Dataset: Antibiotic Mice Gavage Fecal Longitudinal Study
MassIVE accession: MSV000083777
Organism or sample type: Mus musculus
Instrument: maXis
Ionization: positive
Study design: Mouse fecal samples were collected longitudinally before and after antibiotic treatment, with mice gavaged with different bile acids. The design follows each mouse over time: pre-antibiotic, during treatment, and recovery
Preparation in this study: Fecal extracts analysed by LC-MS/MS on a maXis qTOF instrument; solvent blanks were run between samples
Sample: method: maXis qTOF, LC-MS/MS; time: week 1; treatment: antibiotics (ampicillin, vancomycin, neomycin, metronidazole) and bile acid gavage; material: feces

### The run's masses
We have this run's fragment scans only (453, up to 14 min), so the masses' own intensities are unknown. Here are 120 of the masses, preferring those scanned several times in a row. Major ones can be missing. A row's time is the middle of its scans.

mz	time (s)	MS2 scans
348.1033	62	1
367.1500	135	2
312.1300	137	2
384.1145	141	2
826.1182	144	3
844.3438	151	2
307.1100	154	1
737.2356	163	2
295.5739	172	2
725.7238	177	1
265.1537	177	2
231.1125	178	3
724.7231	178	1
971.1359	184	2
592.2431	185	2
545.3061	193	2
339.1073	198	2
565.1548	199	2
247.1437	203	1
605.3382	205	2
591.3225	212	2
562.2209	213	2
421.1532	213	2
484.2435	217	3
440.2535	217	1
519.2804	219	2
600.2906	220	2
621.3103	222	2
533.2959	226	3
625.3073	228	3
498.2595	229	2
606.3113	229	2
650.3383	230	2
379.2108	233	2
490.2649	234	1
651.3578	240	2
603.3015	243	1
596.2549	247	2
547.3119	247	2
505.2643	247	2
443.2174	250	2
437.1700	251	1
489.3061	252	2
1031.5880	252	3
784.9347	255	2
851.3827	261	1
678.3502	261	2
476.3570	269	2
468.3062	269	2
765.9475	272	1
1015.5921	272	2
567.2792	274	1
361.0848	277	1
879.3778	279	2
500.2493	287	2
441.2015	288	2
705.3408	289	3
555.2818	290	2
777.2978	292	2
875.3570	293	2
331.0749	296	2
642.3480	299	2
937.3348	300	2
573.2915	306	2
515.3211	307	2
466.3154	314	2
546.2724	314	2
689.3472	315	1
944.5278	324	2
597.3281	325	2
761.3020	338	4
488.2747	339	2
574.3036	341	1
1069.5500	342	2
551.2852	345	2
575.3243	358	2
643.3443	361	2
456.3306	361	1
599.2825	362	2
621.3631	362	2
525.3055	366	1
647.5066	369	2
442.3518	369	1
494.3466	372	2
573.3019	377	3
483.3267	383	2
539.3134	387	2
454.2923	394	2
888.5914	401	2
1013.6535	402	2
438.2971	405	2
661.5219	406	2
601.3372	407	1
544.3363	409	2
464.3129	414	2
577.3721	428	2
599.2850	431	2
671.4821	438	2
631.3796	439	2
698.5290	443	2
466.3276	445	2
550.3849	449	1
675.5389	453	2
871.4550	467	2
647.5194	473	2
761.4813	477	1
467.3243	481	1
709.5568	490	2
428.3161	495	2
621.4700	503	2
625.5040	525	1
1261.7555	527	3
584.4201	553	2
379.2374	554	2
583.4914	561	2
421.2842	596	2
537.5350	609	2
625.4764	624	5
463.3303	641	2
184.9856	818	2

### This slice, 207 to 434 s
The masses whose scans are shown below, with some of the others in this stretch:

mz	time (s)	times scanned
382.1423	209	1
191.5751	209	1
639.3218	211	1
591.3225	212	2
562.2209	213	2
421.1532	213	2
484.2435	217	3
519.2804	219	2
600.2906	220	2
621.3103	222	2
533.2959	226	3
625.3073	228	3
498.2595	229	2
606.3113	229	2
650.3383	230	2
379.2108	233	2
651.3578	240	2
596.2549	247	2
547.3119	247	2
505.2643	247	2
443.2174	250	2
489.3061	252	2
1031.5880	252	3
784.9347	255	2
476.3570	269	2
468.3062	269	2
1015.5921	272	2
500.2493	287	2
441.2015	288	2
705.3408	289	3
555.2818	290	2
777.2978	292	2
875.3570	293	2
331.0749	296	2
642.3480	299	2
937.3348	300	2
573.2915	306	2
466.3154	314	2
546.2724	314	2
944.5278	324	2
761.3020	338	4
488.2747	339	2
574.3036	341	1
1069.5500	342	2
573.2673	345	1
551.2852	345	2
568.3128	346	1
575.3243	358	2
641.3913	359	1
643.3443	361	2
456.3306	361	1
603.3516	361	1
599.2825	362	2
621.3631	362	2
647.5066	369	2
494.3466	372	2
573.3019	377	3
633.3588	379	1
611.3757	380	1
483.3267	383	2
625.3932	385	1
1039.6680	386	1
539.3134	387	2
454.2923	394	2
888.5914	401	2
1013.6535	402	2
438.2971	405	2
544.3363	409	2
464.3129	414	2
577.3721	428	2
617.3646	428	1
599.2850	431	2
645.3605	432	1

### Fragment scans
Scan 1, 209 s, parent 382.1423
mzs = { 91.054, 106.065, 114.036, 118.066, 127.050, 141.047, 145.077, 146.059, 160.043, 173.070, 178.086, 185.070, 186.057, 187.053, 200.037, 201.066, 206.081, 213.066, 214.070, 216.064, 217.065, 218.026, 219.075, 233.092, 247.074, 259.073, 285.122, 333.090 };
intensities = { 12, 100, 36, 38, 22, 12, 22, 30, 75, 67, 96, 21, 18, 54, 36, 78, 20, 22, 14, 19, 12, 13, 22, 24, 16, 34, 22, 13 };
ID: By mass alone: 127.050 C5H7N2O2+, 118.066 C8H8N+, 106.065 C7H8N+, 91.054 C7H7+. No confident formula. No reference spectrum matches.

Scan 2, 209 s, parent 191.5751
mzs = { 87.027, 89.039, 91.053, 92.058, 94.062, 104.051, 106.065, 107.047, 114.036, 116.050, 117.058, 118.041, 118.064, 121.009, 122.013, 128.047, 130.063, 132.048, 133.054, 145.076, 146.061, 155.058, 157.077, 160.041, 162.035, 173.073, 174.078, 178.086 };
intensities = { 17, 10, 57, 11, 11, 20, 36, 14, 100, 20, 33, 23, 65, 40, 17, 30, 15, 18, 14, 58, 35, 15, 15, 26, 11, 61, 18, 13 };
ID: No confident formula. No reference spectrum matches.

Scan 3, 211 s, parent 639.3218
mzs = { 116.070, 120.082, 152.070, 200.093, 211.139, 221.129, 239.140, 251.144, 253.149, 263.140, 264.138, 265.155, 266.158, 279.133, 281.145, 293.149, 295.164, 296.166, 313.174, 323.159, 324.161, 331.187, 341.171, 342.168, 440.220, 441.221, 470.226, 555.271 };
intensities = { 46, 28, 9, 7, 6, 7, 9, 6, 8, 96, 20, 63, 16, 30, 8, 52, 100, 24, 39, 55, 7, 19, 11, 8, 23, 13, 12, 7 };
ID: Fragment formulas: 323.159 C16H23N2O5+, 295.164 C15H23N2O4+, 293.149 C15H21N2O4+, 279.133 C14H19N2O4+, 265.155 C14H21N2O3+, 116.070 C5H10NO2+. Likely formula C30H46N4O11 ([M+H]+, ion C30H47N4O11+). (p = 0.70).
Ranked candidates for C30H46N4O11 [M+H]+: CC(C)CC(NC(=O)C(NCC(=O)C(O)C(O)C(O)CO)C(C)O)C(=O)NC(Cc1ccccc1)C(=O)N1CCCC1C(=O)O (in silico) (0.11); CCC(C)C(NC(=O)C(NCC(=O)C(O)C(O)C(O)CO)C(C)O)C(=O)NC(Cc1ccccc1)C(=O)N1CCCC1C(=O)O (in silico) (0.06); other (0.83)

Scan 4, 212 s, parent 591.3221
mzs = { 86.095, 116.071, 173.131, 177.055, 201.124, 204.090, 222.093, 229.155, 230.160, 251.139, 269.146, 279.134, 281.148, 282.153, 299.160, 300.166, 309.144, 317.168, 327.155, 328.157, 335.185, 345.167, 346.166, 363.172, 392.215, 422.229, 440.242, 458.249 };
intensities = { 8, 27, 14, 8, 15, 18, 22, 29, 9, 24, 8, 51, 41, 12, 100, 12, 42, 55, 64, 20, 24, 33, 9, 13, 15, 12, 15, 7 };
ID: Likely formula C26H46N4O11 ([M+H]+, ion C26H47N4O11+). (p = 0.74)

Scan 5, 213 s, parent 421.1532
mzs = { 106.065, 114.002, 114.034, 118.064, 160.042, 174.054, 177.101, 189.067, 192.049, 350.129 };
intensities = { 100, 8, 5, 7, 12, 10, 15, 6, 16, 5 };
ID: Fragments: 177.101 C10H13N2O+, 160.042 C6H10NO2S+, 106.065 C7H8N+. Tentatively CC(N)C(=O)NC(C(=O)NC1C(=O)N2C1SC(C)(C)C2C(=O)O)c1ccccc1 or a related isomer (C19H24N4O5S, [M+H]+). (p = 0.58) Likely class: Peptidomimetics.

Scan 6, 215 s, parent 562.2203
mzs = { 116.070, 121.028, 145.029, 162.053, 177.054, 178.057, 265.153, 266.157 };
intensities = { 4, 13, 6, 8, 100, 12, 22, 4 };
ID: Assigned product ions: 265.153 C14H21N2O3+, 177.054 C10H9O3+. Likely formula C27H35N3O8S ([M+H]+, ion C27H36N3O8S+). (p = 0.80). Likely class: Cinnamic acids and derivatives.
Ranked candidates for C27H35N3O8S [M+H]+: COc1cc(C=CC(=O)NCCCCNC(=O)CC(SCC(N)C(=O)O)c2ccc(O)c(OC)c2)ccc1O (in silico) (0.17); other (0.83)

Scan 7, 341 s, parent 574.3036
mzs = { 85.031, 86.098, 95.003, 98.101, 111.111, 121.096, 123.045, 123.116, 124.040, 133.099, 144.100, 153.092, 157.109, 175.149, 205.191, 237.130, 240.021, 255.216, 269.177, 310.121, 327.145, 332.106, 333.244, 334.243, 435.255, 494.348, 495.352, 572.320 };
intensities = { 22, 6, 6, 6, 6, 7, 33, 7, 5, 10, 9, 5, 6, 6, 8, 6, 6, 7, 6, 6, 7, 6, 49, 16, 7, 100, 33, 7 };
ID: Precursor loses SO3 to 494.348. Likely formula C28H47NO9S ([M+H]+, ion C28H48NO9S+). A better scan would help confirm this. (p = 0.86).
Ranked candidates for C28H47NO9S [M+H]+: C[N+](C)(C)CC(CC(=O)[O-])OC(=O)CCCCCCCCCCCCCCc1cc(O)cc(OS(=O)(=O)O)c1 (in silico) (0.17); other (0.83)

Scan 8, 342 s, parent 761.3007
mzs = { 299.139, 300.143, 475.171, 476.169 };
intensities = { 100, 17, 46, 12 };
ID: Fragments: 476.169 C27H26NO7+, 475.171 C23H27N2O9+, 299.139 C17H19N2O3+. Tentatively Bilirubin glucuronide, C=CC1=C(C)C(=Cc2[nH]c(Cc3[nH]c(C=C4NC(=O)C(C)=C4C=C)c(C)c3CCC(=O)O)c(CCC(=O)OC3OC(C(=O)O)C(O)C(O)C3O)c2C)NC1=O or a related isomer (C39H44N4O12, [M+H]+). (p = 0.53). Likely class: Tetrapyrroles and derivatives.
Ranked candidates for C39H44N4O12 [M+H]+: Bilirubin glucuronide, C=CC1=C(C)C(=Cc2[nH]c(Cc3[nH]c(C=C4NC(=O)C(C)=C4C=C)c(C)c3CCC(=O)O)c(CCC(=O)OC3OC(C(=O)O)C(O)C(O)C3O)c2C)NC1=O (0.23); mono(glucosyluronic acid)bilirubin, C=CC1=C(C)C(=Cc2[nH]c(Cc3[nH]c(C=C4NC(=O)C(C)=C4C=C)c(C)c3CCC(=O)OC3OC(C(=O)O)C(O)C(O)C3O)c(CCC(=O)O)c2C)NC1=O (0.21); C=CC1=C(C)C(=Cc2[nH]c(Cc3[nH]c(C=C4NC(=O)C(C)=C4C=C)c(C)c3CCC(=O)O)c(CCC(=O)OC3C(O)C(O)OC(C(=O)O)C3O)c2C)NC1=O (0.03); C=CC1=C(C)C(=Cc2[nH]c(Cc3[nH]c(C=C4NC(=O)C(C)=C4C=C)c(C)c3CCC(=O)O)c(CCC(=O)OC3C(O)OC(C(=O)O)C(O)C3O)c2C)NC1=O (0.03); other (0.50)

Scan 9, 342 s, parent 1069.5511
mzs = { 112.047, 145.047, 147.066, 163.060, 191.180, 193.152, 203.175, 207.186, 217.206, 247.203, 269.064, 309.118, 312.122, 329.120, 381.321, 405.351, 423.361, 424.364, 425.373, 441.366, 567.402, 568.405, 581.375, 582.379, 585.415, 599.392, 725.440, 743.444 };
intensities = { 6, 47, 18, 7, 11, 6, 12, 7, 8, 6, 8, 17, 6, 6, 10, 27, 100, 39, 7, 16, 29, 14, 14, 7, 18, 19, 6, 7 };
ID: Likely Soyasaponin bg, CC1=C(O)C(=O)CC(OC2CC(C)(C)CC3C4=CCC5C6(C)CCC(OC7OC(C(=O)O)C(O)C(O)C7OC7OC(CO)C(O)C(O)C7OC7OC(C)C(O)C(O)C7O)C(C)(CO)C6CCC5(C)C4(C)CCC23C)O1 or a close isomer (C54H84O21, [M+H]+). A better scan would help confirm this. (p = 0.76)

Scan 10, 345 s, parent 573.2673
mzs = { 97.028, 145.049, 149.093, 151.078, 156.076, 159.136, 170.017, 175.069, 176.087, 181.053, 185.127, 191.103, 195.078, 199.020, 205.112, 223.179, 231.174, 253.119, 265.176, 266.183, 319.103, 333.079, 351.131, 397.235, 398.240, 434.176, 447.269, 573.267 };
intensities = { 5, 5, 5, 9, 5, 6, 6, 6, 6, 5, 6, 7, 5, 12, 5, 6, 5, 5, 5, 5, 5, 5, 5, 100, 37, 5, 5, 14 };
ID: Precursor loses C6H8O6 to 397.235. Tentative composition C29H42NaO10+. (p = 0.52)

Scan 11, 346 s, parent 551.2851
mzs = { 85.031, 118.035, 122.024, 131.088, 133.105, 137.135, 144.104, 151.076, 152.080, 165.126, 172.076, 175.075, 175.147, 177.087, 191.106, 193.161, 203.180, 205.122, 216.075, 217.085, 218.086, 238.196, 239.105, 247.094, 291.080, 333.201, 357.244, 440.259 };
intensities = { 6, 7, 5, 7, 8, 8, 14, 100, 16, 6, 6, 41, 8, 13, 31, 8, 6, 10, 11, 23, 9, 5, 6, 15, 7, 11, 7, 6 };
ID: Tentative composition C29H43O10+. This ion alone may not settle the call. (p = 0.82)

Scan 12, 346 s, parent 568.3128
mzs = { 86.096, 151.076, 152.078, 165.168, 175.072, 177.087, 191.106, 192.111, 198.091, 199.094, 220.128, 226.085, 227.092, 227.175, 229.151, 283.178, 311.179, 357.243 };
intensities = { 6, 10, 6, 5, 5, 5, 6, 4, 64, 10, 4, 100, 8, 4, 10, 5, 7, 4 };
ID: Tentative composition C29H46NO10+. A better scan would help confirm this.

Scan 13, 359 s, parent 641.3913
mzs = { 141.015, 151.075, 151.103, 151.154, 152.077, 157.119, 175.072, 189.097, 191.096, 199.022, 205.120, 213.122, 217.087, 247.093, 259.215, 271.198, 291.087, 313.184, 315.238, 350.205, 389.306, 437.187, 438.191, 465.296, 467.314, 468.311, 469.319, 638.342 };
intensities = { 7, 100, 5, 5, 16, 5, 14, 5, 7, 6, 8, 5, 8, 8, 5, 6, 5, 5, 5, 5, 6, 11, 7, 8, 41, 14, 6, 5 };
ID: Likely formula C34H56O11 ([M+H]+, ion C34H57O11+). A better scan would help confirm this. (p = 0.73)

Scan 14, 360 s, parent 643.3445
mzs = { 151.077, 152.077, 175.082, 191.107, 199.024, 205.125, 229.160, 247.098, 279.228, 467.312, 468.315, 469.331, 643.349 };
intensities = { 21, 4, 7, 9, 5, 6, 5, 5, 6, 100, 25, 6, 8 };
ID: Precursor loses C6H8O6 to 467.312. Likely formula C34H52O10 ([M+Na]+, ion C34H52NaO10+). (p = 0.81)

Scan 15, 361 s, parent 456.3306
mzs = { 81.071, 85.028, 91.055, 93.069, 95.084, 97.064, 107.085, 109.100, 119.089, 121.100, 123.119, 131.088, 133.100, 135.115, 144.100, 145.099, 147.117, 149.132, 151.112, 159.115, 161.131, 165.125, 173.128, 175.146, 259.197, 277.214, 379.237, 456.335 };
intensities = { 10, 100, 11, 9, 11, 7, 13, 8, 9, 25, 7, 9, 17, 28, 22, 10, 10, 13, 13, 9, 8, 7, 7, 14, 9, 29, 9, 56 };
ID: By mass alone: 149.132 C11H17+, 147.117 C11H15+, 121.100 C9H13+, 107.085 C8H11+, 85.028 C4H5O2+. No confident formula. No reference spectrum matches.

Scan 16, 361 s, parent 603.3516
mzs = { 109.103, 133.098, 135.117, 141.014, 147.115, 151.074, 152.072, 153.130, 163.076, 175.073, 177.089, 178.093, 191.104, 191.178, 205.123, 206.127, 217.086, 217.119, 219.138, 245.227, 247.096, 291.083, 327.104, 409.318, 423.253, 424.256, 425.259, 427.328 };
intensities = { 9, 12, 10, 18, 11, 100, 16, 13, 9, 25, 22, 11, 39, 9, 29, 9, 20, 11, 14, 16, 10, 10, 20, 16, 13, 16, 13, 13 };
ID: Tentative composition C34H51O9+. A better scan would help confirm this. Much of the strong signal is not assigned to this ion.

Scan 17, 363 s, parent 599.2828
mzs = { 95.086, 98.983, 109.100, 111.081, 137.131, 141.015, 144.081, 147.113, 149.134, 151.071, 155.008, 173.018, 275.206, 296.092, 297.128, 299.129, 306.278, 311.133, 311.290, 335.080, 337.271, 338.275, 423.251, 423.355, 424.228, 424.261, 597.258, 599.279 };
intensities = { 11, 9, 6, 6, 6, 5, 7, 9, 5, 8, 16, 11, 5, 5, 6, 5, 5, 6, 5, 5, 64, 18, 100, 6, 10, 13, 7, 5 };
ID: Precursor loses C6H8O6 to 423.251. Tentative composition C31H44NaO10+. A better scan would help confirm this. (p = 0.85)

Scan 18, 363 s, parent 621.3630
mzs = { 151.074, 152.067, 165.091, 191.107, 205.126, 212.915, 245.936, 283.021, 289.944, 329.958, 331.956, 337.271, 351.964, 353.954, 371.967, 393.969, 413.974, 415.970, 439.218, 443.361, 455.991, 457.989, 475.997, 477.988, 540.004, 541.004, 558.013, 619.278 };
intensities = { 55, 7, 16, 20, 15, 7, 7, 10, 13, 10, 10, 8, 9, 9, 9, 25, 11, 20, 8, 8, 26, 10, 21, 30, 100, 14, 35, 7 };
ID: Appears at about the same time as scan 14, and together they fit one molecule, C34H52O10, as [M+Na]+ there and [M+H]+ here. That would make the ion C34H53O10+.

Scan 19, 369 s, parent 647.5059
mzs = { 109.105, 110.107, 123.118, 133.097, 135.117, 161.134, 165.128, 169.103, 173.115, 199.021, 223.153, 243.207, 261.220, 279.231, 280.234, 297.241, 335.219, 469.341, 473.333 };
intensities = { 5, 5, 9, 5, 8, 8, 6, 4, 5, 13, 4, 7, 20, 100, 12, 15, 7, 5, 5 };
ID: Tentative composition C36H71O9+. A better scan would help confirm this. (p = 0.78).
Ranked candidates for C36H70O9 [M+H]+: O=C(O)CCCCCCCC(O)C(O)CCCCCCCCOC(=O)CCCCCCCC(O)C(O)CCCCCCCCO (0.11); other (0.89)

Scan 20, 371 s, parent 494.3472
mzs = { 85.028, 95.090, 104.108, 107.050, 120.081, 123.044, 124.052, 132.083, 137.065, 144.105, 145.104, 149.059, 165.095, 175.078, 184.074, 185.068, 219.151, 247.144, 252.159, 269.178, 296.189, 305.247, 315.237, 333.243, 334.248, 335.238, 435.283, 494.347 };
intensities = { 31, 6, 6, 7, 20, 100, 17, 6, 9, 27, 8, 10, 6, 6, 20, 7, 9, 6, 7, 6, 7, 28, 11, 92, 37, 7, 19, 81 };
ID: Likely formula C28H47NO6 ([M+H]+, ion C28H48NO6+). (p = 0.71).
Ranked candidates for C28H47NO6 [M+H]+: C[N+](C)(C)CC(CC(=O)[O-])OC(=O)CCCCCCCCCCCCCCc1cc(O)cc(O)c1 (in silico) (0.10); CCCCCCCCCCCCC(Cc1cc(O)cc(O)c1)C(=O)OC(CC(=O)[O-])C[N+](C)(C)C (in silico) (0.05); CC(CCCCCCCCCCCCc1cc(O)cc(O)c1)C(=O)OC(CC(=O)[O-])C[N+](C)(C)C (in silico) (0.03); other (0.82)

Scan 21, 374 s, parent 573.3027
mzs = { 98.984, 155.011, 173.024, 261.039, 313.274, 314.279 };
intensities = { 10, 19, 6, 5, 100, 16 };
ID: Likely the lipid LPI 16:0 (C25H49O12P, [M+H]+). (p = 0.89)

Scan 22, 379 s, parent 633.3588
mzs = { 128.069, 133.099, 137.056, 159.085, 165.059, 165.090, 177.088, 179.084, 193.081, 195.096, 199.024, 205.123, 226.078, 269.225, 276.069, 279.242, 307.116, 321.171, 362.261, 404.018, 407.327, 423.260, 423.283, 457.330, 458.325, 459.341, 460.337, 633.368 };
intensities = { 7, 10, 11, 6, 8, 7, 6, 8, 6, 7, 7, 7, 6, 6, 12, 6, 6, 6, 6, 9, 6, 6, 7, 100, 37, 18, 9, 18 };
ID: Tentative composition C33H54NaO10+. A better scan would help confirm this. (p = 0.86)

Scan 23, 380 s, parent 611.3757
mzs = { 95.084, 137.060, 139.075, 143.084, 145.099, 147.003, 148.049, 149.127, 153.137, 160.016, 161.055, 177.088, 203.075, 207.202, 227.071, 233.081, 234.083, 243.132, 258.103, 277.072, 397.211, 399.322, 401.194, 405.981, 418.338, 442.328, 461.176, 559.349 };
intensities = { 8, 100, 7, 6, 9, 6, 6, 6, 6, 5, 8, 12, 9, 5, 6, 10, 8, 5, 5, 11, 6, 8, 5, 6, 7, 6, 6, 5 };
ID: Composition C33H55O10+; not identified further. A better scan would help confirm this.

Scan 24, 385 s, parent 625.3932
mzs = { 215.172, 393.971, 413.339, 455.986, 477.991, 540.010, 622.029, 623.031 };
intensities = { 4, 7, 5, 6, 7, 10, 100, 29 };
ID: Tentative composition C34H57O10+. A better scan would help confirm this. Much of the strong signal is not assigned to this ion.

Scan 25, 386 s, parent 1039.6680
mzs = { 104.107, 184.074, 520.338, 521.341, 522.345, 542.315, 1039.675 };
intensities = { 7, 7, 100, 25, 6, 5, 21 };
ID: Composition C52H101N2O14P2+; not identified further. This ion alone may not settle the call. Much of the strong signal is not assigned to this ion.

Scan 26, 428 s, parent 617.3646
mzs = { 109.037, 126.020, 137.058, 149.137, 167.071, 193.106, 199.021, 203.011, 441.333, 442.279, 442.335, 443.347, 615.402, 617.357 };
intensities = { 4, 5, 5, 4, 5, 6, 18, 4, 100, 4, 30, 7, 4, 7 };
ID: Precursor loses C6H8O6 to 441.333. Likely formula C33H54O9 ([M+Na]+, ion C33H54NaO9+). (p = 0.78)

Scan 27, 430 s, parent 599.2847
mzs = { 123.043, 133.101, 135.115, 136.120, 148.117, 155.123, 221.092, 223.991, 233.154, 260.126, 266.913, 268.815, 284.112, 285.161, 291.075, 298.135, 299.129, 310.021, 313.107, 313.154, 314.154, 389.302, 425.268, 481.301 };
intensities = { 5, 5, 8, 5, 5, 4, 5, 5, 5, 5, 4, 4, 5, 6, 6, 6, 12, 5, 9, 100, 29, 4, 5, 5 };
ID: Likely formula C34H38N4O6 ([M+H]+, ion C34H39N4O6+). (p = 0.90). Likely class: Tetrapyrroles and derivatives. A better scan would help confirm this.
Ranked candidates for C34H38N4O6 [M+H]+: C=CC1=C(C)C(=O)NC1=Cc1[nH]c(C(C)c2[nH]c(C=C3NC(=O)C(C)=C3C=C)c(C)c2CCC(=O)O)c(CCC(=O)O)c1C (0.07); C=CC1=C(C)C(=Cc2[nH]c(Cc3[nH]c(C=C4NC(=O)C(C)=C4C=C)c(C)c3CCC(=O)O)c(CCC(=O)OC)c2C)NC1=O (0.05); C=CC1=C(C)C(=Cc2[nH]c(Cc3[nH]c(C=C4NC(=O)C(C)=C4C=C)c(C)c3CCC(=O)OC)c(CCC(=O)O)c2C)NC1=O (0.04); C=CC1=C(C)C(=O)NC1=Cc1[nH]c(Cc2[nH]c(C=C3NC(=O)C(C)=C3C=C)c(C)c2CCC(=O)OC)c(CCC(=O)O)c1C (0.04); other (0.80)

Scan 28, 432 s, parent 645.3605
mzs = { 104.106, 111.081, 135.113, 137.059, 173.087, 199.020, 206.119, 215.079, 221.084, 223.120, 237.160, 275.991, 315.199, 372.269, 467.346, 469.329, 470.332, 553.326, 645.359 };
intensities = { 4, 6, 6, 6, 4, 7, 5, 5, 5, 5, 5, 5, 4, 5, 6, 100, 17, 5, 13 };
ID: Precursor loses C6H8O6 to 469.329. Likely formula C34H54O10 ([M+Na]+, ion C34H54NaO10+). A better scan would help confirm this. (p = 0.83)

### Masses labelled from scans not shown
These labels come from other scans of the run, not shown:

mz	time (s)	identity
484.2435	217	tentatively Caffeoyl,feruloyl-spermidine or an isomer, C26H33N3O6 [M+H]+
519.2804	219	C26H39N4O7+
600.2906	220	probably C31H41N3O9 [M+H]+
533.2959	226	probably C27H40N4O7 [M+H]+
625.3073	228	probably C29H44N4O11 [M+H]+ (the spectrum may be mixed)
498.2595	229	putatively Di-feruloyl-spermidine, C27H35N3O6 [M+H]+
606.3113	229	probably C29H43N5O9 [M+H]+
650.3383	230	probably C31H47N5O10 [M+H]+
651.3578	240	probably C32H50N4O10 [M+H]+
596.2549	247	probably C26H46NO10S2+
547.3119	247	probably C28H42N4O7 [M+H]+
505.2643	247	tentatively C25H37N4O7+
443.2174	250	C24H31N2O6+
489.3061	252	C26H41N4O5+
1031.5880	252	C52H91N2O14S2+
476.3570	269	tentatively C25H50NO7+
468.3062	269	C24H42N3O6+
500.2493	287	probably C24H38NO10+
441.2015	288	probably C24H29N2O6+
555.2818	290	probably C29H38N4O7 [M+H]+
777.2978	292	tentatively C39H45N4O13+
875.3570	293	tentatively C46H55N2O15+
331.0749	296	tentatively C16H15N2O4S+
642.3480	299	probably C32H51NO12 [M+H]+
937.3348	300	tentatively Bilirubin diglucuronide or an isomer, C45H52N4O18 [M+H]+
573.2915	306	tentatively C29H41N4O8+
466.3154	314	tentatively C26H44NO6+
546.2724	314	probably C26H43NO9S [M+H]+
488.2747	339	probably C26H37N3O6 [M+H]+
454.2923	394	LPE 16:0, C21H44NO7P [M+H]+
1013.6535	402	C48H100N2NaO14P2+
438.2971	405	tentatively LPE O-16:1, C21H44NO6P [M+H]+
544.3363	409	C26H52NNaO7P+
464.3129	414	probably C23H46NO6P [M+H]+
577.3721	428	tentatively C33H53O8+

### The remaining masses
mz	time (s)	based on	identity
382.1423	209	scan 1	no label
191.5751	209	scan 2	no label
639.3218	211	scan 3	probably C30H46N4O11 [M+H]+
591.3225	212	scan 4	probably C26H46N4O11 [M+H]+
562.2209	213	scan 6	probably C27H35N3O8S [M+H]+
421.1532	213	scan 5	tentatively CC(N)C(=O)NC(C(=O)NC1C(=O)N2C1SC(C)(C)C2C(=O)O)c1ccccc1 or an isomer, C19H24N4O5S [M+H]+
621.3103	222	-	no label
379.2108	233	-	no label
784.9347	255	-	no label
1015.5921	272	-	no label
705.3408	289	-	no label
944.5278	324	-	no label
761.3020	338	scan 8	tentatively Bilirubin glucuronide or an isomer, C39H44N4O12 [M+H]+
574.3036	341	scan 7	probably C28H47NO9S [M+H]+
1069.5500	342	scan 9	likely Soyasaponin bg or an isomer, C54H84O21 [M+H]+
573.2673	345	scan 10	tentatively C29H42NaO10+
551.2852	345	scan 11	tentatively C29H43O10+
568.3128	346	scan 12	tentatively C29H46NO10+
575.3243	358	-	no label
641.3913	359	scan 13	probably C34H56O11 [M+H]+
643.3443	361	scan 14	probably C34H52O10 [M+Na]+
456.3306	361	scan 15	no label
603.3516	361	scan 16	tentatively C34H51O9+ (the spectrum may be mixed)
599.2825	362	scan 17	tentatively C31H44NaO10+
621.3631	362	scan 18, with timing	probably [M+H]+ of the molecule that gives 643.3443 (C34H52O10)
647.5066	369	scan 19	tentatively C36H71O9+
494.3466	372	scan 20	probably C28H47NO6 [M+H]+
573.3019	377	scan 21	likely LPI 16:0, C25H49O12P [M+H]+
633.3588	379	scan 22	tentatively C33H54NaO10+
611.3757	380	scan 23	probably C33H55O10+
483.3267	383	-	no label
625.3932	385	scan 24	tentatively C34H57O10+ (the spectrum may be mixed)
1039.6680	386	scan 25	probably C52H101N2O14P2+ (the spectrum may be mixed)
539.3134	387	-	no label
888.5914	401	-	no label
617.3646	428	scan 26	probably C33H54O9 [M+Na]+
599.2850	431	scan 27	probably C34H38N4O6 [M+H]+
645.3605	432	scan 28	probably C34H54O10 [M+Na]+

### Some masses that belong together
- At 361 s, 2 masses probably come from one molecule, C34H52O10: 643.3443 [M+Na]+ and 621.3631 [M+H]+.